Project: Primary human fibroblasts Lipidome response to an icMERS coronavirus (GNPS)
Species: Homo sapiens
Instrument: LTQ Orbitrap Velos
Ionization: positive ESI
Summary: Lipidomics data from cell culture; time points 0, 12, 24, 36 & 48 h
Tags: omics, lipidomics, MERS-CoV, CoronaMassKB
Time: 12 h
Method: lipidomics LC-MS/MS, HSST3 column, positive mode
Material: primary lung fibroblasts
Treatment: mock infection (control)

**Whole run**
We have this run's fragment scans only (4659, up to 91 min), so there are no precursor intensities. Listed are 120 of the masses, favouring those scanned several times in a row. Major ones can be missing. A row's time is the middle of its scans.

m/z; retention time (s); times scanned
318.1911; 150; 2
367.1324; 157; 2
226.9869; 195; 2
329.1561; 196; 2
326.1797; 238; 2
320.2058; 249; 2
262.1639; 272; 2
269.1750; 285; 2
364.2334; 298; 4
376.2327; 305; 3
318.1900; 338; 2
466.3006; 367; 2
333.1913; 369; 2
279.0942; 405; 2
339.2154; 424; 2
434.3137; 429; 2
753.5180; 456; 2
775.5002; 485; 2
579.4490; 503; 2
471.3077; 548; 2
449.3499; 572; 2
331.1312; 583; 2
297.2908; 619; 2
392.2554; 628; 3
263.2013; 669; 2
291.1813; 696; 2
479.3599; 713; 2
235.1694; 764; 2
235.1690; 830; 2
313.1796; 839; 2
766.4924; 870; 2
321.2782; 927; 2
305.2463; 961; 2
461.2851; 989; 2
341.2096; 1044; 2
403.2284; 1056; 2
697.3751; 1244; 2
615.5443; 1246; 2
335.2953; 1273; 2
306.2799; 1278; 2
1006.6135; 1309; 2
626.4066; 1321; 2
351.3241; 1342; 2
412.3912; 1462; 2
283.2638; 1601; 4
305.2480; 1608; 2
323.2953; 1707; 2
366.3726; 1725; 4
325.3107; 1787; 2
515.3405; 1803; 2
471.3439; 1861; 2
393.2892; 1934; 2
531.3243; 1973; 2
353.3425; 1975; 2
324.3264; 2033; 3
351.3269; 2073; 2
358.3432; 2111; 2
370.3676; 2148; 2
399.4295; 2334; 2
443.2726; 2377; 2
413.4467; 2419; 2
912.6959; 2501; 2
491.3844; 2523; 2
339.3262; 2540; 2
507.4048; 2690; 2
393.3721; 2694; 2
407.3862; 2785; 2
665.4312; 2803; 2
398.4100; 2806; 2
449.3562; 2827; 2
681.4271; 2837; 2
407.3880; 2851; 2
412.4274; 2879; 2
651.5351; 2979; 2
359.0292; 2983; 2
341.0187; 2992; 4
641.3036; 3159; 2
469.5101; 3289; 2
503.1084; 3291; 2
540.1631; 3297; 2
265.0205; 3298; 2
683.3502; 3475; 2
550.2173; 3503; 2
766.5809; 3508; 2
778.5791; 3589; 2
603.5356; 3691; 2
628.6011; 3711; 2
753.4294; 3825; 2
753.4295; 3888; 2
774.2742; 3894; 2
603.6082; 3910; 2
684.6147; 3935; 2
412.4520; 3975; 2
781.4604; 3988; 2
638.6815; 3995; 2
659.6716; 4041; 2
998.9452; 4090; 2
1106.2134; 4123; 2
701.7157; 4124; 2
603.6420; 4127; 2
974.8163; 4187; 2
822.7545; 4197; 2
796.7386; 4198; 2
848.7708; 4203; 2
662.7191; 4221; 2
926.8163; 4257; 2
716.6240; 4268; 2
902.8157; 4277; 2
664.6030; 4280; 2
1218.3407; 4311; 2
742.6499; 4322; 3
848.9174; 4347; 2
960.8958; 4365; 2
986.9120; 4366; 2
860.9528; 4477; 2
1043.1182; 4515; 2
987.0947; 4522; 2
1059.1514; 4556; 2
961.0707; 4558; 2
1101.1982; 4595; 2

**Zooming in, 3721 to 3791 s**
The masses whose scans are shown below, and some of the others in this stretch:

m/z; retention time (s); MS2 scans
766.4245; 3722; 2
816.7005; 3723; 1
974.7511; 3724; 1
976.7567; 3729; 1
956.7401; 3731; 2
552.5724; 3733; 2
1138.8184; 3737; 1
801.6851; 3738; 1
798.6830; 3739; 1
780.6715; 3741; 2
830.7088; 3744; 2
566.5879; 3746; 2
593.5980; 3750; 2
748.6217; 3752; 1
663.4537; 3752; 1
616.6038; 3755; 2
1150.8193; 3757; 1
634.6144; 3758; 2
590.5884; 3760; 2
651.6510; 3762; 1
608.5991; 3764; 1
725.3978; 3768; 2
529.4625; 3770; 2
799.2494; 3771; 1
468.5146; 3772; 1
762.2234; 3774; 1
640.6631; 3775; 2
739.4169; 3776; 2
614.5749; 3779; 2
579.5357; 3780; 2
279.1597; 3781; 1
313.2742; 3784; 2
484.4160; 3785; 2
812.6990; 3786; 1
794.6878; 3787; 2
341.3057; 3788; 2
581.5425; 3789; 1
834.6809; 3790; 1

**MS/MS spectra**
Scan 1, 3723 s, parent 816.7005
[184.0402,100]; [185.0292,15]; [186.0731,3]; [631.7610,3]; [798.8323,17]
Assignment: A weak lead: SM 41:2;O2, C46H91N2O6P, [M+NH4]+. This scan alone may not settle the call.
Fragment ions: 184.0402 = C11H6NO2+

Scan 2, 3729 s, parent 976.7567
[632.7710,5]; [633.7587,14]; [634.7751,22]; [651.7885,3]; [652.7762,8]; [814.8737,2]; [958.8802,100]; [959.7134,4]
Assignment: Ion formula C54H104NO13+; adduct and structure open. The selected precursor is its M+2 isotope peak.

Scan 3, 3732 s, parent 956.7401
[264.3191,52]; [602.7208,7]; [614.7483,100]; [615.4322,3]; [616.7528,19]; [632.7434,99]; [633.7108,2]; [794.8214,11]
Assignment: Ion formula C54H102NO12+; adduct and structure open. This scan alone may not settle the call.

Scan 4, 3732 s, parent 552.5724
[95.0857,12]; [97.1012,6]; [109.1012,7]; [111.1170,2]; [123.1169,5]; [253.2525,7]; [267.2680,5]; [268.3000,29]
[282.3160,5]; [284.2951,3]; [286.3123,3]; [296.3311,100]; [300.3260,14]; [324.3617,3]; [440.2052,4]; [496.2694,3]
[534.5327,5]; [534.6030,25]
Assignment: Ion formula probably C36H74NO2+. This scan alone may not settle the call.
Fragment ions: 300.3260 = C19H42NO+; 296.3311 = C20H42N+; 282.3160 = C19H40N+; 268.3000 = C18H38N+; 267.2680 = C18H35O+; 253.2525 = C17H33O+; 123.1169 = C9H15+; 109.1012 = C8H13+; 97.1012 = C7H13+; 95.0857 = C7H11+

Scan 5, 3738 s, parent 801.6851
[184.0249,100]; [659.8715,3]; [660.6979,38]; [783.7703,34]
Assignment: Ion formula C46H94N2O6P+; adduct and structure open. This scan alone may not settle the call.

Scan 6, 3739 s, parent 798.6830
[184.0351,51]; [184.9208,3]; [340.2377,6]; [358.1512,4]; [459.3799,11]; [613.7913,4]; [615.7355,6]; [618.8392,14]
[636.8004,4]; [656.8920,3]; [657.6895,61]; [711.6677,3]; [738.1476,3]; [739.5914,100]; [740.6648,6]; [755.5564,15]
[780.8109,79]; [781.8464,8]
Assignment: Ion formula probably C47H92NO8+. This scan alone may not settle the call.

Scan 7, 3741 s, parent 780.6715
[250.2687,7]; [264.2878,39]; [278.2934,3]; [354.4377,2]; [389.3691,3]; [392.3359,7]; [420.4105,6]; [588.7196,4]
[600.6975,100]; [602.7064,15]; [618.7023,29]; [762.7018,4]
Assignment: Ion formula C47H90NO7+; adduct and structure open. This scan alone may not settle the call. Some main peaks are unassigned, so the spectrum may be mixed.

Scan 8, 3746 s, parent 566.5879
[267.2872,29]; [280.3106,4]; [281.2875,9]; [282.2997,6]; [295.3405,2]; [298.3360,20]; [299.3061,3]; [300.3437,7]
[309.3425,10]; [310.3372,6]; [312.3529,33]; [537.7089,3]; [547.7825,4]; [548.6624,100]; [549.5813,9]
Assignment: Ion formula C37H76NO2+; adduct and structure open. This scan alone may not settle the call. Some main peaks are unassigned, so the spectrum may be mixed.

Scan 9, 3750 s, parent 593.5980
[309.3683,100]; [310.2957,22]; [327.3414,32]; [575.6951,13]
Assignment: Ion formula C38H77N2O2+; adduct and structure open. This scan alone may not settle the call. Some main peaks are unassigned, so the spectrum may be mixed.

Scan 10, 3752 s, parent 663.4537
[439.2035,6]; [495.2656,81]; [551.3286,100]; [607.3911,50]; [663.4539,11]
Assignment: Likely Tris(2,4-di-tert-butylphenyl)phosphate, CC(C)(C)c1ccc(OP(=O)(Oc2ccc(C(C)(C)C)cc2C(C)(C)C)Oc2ccc(C(C)(C)C)cc2C(C)(C)C)c(C(C)(C)C)c1 or a close isomer (C42H63O4P, [M+H]+). Likely class: Organic phosphoric acids and derivatives.
Fragment ions: 663.4539 = C42H64O4P+ (precursor); 607.3911 = C38H56O4P+; 551.3286 = C34H48O4P+; 495.2656 = C30H40O4P+; 439.2035 = C26H32O4P+
Ranked candidates for C42H63O4P [M+H]+: Tris(2,4-di-tert-butylphenyl)phosphate, CC(C)(C)c1ccc(OP(=O)(Oc2ccc(C(C)(C)C)cc2C(C)(C)C)Oc2ccc(C(C)(C)C)cc2C(C)(C)C)c(C(C)(C)C)c1: 40%; tris(3,5-ditert-butylphenyl) phosphate, CC(C)(C)c1cc(OP(=O)(Oc2cc(C(C)(C)C)cc(C(C)(C)C)c2)Oc2cc(C(C)(C)C)cc(C(C)(C)C)c2)cc(C(C)(C)C)c1: 4%; something else: 56%

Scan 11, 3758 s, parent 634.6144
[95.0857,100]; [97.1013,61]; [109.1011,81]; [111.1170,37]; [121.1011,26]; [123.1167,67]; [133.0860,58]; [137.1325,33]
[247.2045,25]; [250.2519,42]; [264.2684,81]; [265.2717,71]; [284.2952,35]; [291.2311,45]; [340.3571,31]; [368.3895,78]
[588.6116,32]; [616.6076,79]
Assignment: Level 3: Cer 41:2;O2 | C41H79NO3 | [M+H]+.
Fragment ions: 616.6076 = C41H78NO2+; 588.6116 = C40H78NO+; 368.3895 = C24H50NO+; 340.3571 = C22H46NO+; 291.2311 = C19H31O2+; 284.2952 = C18H38NO+; 264.2684 = C18H34N+; 250.2519 = C17H32N+; 247.2045 = C17H27O+; 137.1325 = C10H17+; 123.1167 = C9H15+; 121.1011 = C9H13+; 111.1170 = C8H15+; 109.1011 = C8H13+; 97.1013 = C7H13+; 95.0857 = C7H11+

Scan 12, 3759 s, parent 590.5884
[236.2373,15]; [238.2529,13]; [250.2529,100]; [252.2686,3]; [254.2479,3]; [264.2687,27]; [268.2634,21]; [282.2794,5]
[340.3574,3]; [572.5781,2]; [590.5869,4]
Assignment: Ion formula C39H76NO2+; adduct and structure open. Likely class: Sphingolipids.
Fragment ions: 590.5869 = C39H76NO2+ (precursor); 282.2794 = C18H36NO+; 268.2634 = C17H34NO+; 264.2687 = C18H34N+; 250.2529 = C17H32N+; 238.2529 = C16H32N+; 236.2373 = C16H30N+

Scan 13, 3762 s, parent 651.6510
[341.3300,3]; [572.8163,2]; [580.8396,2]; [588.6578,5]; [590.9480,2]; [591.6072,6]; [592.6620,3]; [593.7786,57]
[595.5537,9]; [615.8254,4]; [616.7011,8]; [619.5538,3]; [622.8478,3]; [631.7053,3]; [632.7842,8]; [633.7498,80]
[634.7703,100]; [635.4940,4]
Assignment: Reads as inorganic or metal-containing ion. This scan alone may not settle the call.

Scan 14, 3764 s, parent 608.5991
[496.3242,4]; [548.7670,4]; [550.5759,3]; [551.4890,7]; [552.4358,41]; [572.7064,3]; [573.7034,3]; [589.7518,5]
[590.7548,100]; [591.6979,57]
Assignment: Ion formula probably C39H78NO3+.

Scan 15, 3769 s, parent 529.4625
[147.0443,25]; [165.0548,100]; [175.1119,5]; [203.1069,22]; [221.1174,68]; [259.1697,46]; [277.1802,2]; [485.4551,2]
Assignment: Ion formula C35H61O3+; adduct and structure open. Likely class: Fatty Acyls.
Fragment ions: 259.1697 = C17H23O2+; 221.1174 = C13H17O3+; 203.1069 = C13H15O2+; 175.1119 = C12H15O+; 165.0548 = C9H9O3+; 147.0443 = C9H7O2+

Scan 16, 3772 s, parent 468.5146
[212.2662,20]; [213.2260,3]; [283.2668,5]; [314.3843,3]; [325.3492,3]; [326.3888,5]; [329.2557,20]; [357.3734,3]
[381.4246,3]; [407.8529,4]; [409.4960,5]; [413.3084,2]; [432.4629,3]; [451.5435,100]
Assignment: Ion formula probably C31H66NO+. This scan alone may not settle the call. Some main peaks are unassigned, so the spectrum may be mixed.

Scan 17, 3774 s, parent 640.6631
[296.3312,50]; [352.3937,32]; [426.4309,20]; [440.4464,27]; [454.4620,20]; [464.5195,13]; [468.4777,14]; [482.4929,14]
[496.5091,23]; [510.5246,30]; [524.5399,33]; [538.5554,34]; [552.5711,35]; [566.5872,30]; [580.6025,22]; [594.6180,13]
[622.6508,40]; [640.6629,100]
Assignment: Losses from the precursor: H2O to 622.6508, C2H6O to 594.6180. Ranked ion formulas (unconfirmed): C41H86NO3+, score 0.88. Top candidate: [M+H]+ of C41H85NO3. Assuming C41H86NO3+: fragments: 622.6508 C41H84NO2+, 594.6180 C39H80NO2+, 580.6025 C38H78NO2+, 566.5872 C37H76NO2+, 552.5711 C36H74NO2+, 538.5554 C35H72NO2+, 524.5399 C34H70NO2+, 510.5246 C33H68NO2+, 496.5091 C32H66NO2+, 482.4929 C31H64NO2+, 468.4777 C30H62NO2+, 464.5195 C32H66N+, 454.4620 C29H60NO2+, 440.4464 C28H58NO2+, 426.4309 C27H56NO2+, 352.3937 C24H50N+, 296.3312 C20H42N+.

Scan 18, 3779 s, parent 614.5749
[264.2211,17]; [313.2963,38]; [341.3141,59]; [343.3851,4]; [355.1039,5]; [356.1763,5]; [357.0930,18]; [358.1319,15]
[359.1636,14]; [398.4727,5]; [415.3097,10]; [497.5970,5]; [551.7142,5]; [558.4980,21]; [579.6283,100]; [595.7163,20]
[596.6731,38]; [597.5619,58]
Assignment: Ion formula probably C37H76NO5+. This scan alone may not settle the call. Some main peaks are unassigned, so the spectrum may be mixed.

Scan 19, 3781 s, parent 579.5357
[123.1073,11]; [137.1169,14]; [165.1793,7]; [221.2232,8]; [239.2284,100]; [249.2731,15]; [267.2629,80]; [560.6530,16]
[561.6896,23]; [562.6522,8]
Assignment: Ion formula C37H71O4+; adduct and structure open. This scan alone may not settle the call.

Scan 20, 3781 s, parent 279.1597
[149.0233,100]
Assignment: Tentatively Dibutyl phthalate, CCCCOC(=O)c1ccccc1C(=O)OCCCC or a related isomer (C16H22O4, [M+H]+).
Fragment ions: 149.0233 = C8H5O3+

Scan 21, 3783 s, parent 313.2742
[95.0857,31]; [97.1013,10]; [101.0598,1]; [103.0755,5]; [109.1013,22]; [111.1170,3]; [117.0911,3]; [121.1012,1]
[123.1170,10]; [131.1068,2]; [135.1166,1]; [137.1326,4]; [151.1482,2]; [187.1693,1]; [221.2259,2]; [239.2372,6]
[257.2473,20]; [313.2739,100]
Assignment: Probably MG 16:0, C19H38O4, as [M+H-H2O]+.
Fragment ions: 313.2739 = C19H37O3+ (precursor); 257.2473 = C16H33O2+; 239.2372 = C16H31O+; 221.2259 = C16H29+; 187.1693 = C11H23O2+; 151.1482 = C11H19+; 137.1326 = C10H17+; 135.1166 = C10H15+; 131.1068 = C7H15O2+; 123.1170 = C9H15+; 121.1012 = C9H13+; 117.0911 = C6H13O2+; 111.1170 = C8H15+; 109.1013 = C8H13+; 103.0755 = C5H11O2+; 101.0598 = C5H9O2+; 97.1013 = C7H13+; 95.0857 = C7H11+

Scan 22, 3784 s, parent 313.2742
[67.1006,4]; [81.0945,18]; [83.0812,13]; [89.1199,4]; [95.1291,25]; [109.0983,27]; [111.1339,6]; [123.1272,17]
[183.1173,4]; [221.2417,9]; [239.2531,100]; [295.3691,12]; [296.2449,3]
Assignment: Ion formula probably C19H37O3+. This scan alone may not settle the call.

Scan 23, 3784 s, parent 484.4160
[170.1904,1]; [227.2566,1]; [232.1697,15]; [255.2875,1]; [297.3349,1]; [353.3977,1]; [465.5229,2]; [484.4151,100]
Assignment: Fragments with one fitting formula: 170.1904 C11H24N+. Ranked ion formulas (unconfirmed): C32H54NO2+, score 0.39.

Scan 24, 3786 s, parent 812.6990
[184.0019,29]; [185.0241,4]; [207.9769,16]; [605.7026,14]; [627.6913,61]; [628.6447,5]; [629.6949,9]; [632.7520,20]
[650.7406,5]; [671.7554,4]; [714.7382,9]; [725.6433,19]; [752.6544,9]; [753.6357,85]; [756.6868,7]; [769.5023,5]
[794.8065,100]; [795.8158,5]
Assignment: Ion formula C48H94NO8+; adduct and structure open. This scan alone may not settle the call. Some main peaks are unassigned, so the spectrum may be mixed.

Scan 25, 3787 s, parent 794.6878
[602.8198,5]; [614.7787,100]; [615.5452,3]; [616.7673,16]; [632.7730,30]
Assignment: Ion formula C48H92NO7+; adduct and structure open. This scan alone may not settle the call. Some main peaks are unassigned, so the spectrum may be mixed.

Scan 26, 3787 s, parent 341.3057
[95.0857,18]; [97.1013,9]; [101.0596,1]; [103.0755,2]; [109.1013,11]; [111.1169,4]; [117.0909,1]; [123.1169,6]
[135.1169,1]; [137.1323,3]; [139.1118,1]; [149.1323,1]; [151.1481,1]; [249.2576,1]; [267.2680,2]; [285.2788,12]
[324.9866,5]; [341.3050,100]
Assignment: Probably MG 18:0, C21H42O4, as [M+H-H2O]+.
Fragment ions: 341.3050 = C21H41O3+ (precursor); 285.2788 = C18H37O2+; 267.2680 = C18H35O+; 249.2576 = C18H33+; 151.1481 = C11H19+; 149.1323 = C11H17+; 139.1118 = C9H15O+; 137.1323 = C10H17+; 135.1169 = C10H15+; 123.1169 = C9H15+; 117.0909 = C6H13O2+; 111.1169 = C8H15+; 109.1013 = C8H13+; 103.0755 = C5H11O2+; 101.0596 = C5H9O2+; 97.1013 = C7H13+; 95.0857 = C7H11+

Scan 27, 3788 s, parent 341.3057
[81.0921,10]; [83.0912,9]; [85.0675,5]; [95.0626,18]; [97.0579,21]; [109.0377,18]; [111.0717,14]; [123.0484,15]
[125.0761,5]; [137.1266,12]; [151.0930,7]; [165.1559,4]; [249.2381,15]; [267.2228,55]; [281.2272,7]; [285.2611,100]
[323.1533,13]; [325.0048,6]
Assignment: Ion formula probably C21H41O3+. This scan alone may not settle the call. Some main peaks are unassigned, so the spectrum may be mixed.

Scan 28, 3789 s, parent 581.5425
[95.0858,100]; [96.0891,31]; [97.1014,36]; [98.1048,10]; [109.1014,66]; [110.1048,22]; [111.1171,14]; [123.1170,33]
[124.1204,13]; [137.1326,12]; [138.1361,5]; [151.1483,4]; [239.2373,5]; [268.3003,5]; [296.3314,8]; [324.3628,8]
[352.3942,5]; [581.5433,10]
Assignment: Fragments with one fitting formula: 137.1326 C10H17+, 123.1170 C9H15+, 111.1171 C8H15+, 109.1014 C8H13+, 97.1014 C7H13+, 95.0858 C7H11+.

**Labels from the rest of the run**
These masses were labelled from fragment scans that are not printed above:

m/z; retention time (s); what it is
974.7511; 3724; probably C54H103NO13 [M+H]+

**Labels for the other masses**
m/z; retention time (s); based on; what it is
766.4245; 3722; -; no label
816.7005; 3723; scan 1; tentatively SM 41:2;O2, C46H91N2O6P [M+NH4]+
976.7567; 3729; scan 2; perhaps an isotope peak of C54H104NO13+
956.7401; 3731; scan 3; probably C54H102NO12+
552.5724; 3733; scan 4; tentatively C36H74NO2+
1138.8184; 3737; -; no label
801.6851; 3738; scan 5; probably C46H94N2O6P+
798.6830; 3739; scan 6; tentatively C47H92NO8+
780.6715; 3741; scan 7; probably C47H90NO7+ (the spectrum may be mixed)
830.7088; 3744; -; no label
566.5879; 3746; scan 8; probably C37H76NO2+ (the spectrum may be mixed)
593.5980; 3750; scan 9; probably C38H77N2O2+ (the spectrum may be mixed)
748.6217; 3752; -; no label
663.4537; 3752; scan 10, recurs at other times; likely Tris(2,4-di-tert-butylphenyl)phosphate or an isomer, C42H63O4P [M+H]+, usually a lab contaminant (perhaps background, or a peak's tail)
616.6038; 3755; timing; probably [M+H-H2O]+ of the molecule that gives 634.6144 (Cer 41:2;O2)
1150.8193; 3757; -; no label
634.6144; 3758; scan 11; Cer 41:2;O2, C41H79NO3 [M+H]+
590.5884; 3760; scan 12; C39H76NO2+
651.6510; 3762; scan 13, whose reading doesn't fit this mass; no label
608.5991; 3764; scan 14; tentatively C39H78NO3+
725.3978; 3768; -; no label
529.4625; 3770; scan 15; C35H61O3+
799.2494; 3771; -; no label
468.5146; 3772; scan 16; tentatively C31H66NO+ (the spectrum may be mixed)
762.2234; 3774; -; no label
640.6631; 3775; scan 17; no label
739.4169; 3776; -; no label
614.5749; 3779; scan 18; tentatively C37H76NO5+ (the spectrum may be mixed)
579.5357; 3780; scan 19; probably C37H71O4+
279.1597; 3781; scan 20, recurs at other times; tentatively Dibutyl phthalate or an isomer, C16H22O4 [M+H]+, usually a lab contaminant (perhaps background, or a peak's tail)
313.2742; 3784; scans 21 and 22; likely MG 16:0, C19H38O4 [M+H-H2O]+
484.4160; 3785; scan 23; no label
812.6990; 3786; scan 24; probably C48H94NO8+ (the spectrum may be mixed)
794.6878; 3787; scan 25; probably C48H92NO7+ (the spectrum may be mixed)
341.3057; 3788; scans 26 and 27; likely MG 18:0, C21H42O4 [M+H-H2O]+
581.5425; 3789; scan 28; no label
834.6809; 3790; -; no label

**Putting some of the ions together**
- At 3758 s, 2 masses probably come from one molecule, Cer 41:2;O2 (C41H79NO3): 634.6144 [M+H]+ and 616.6038 [M+H-H2O]+.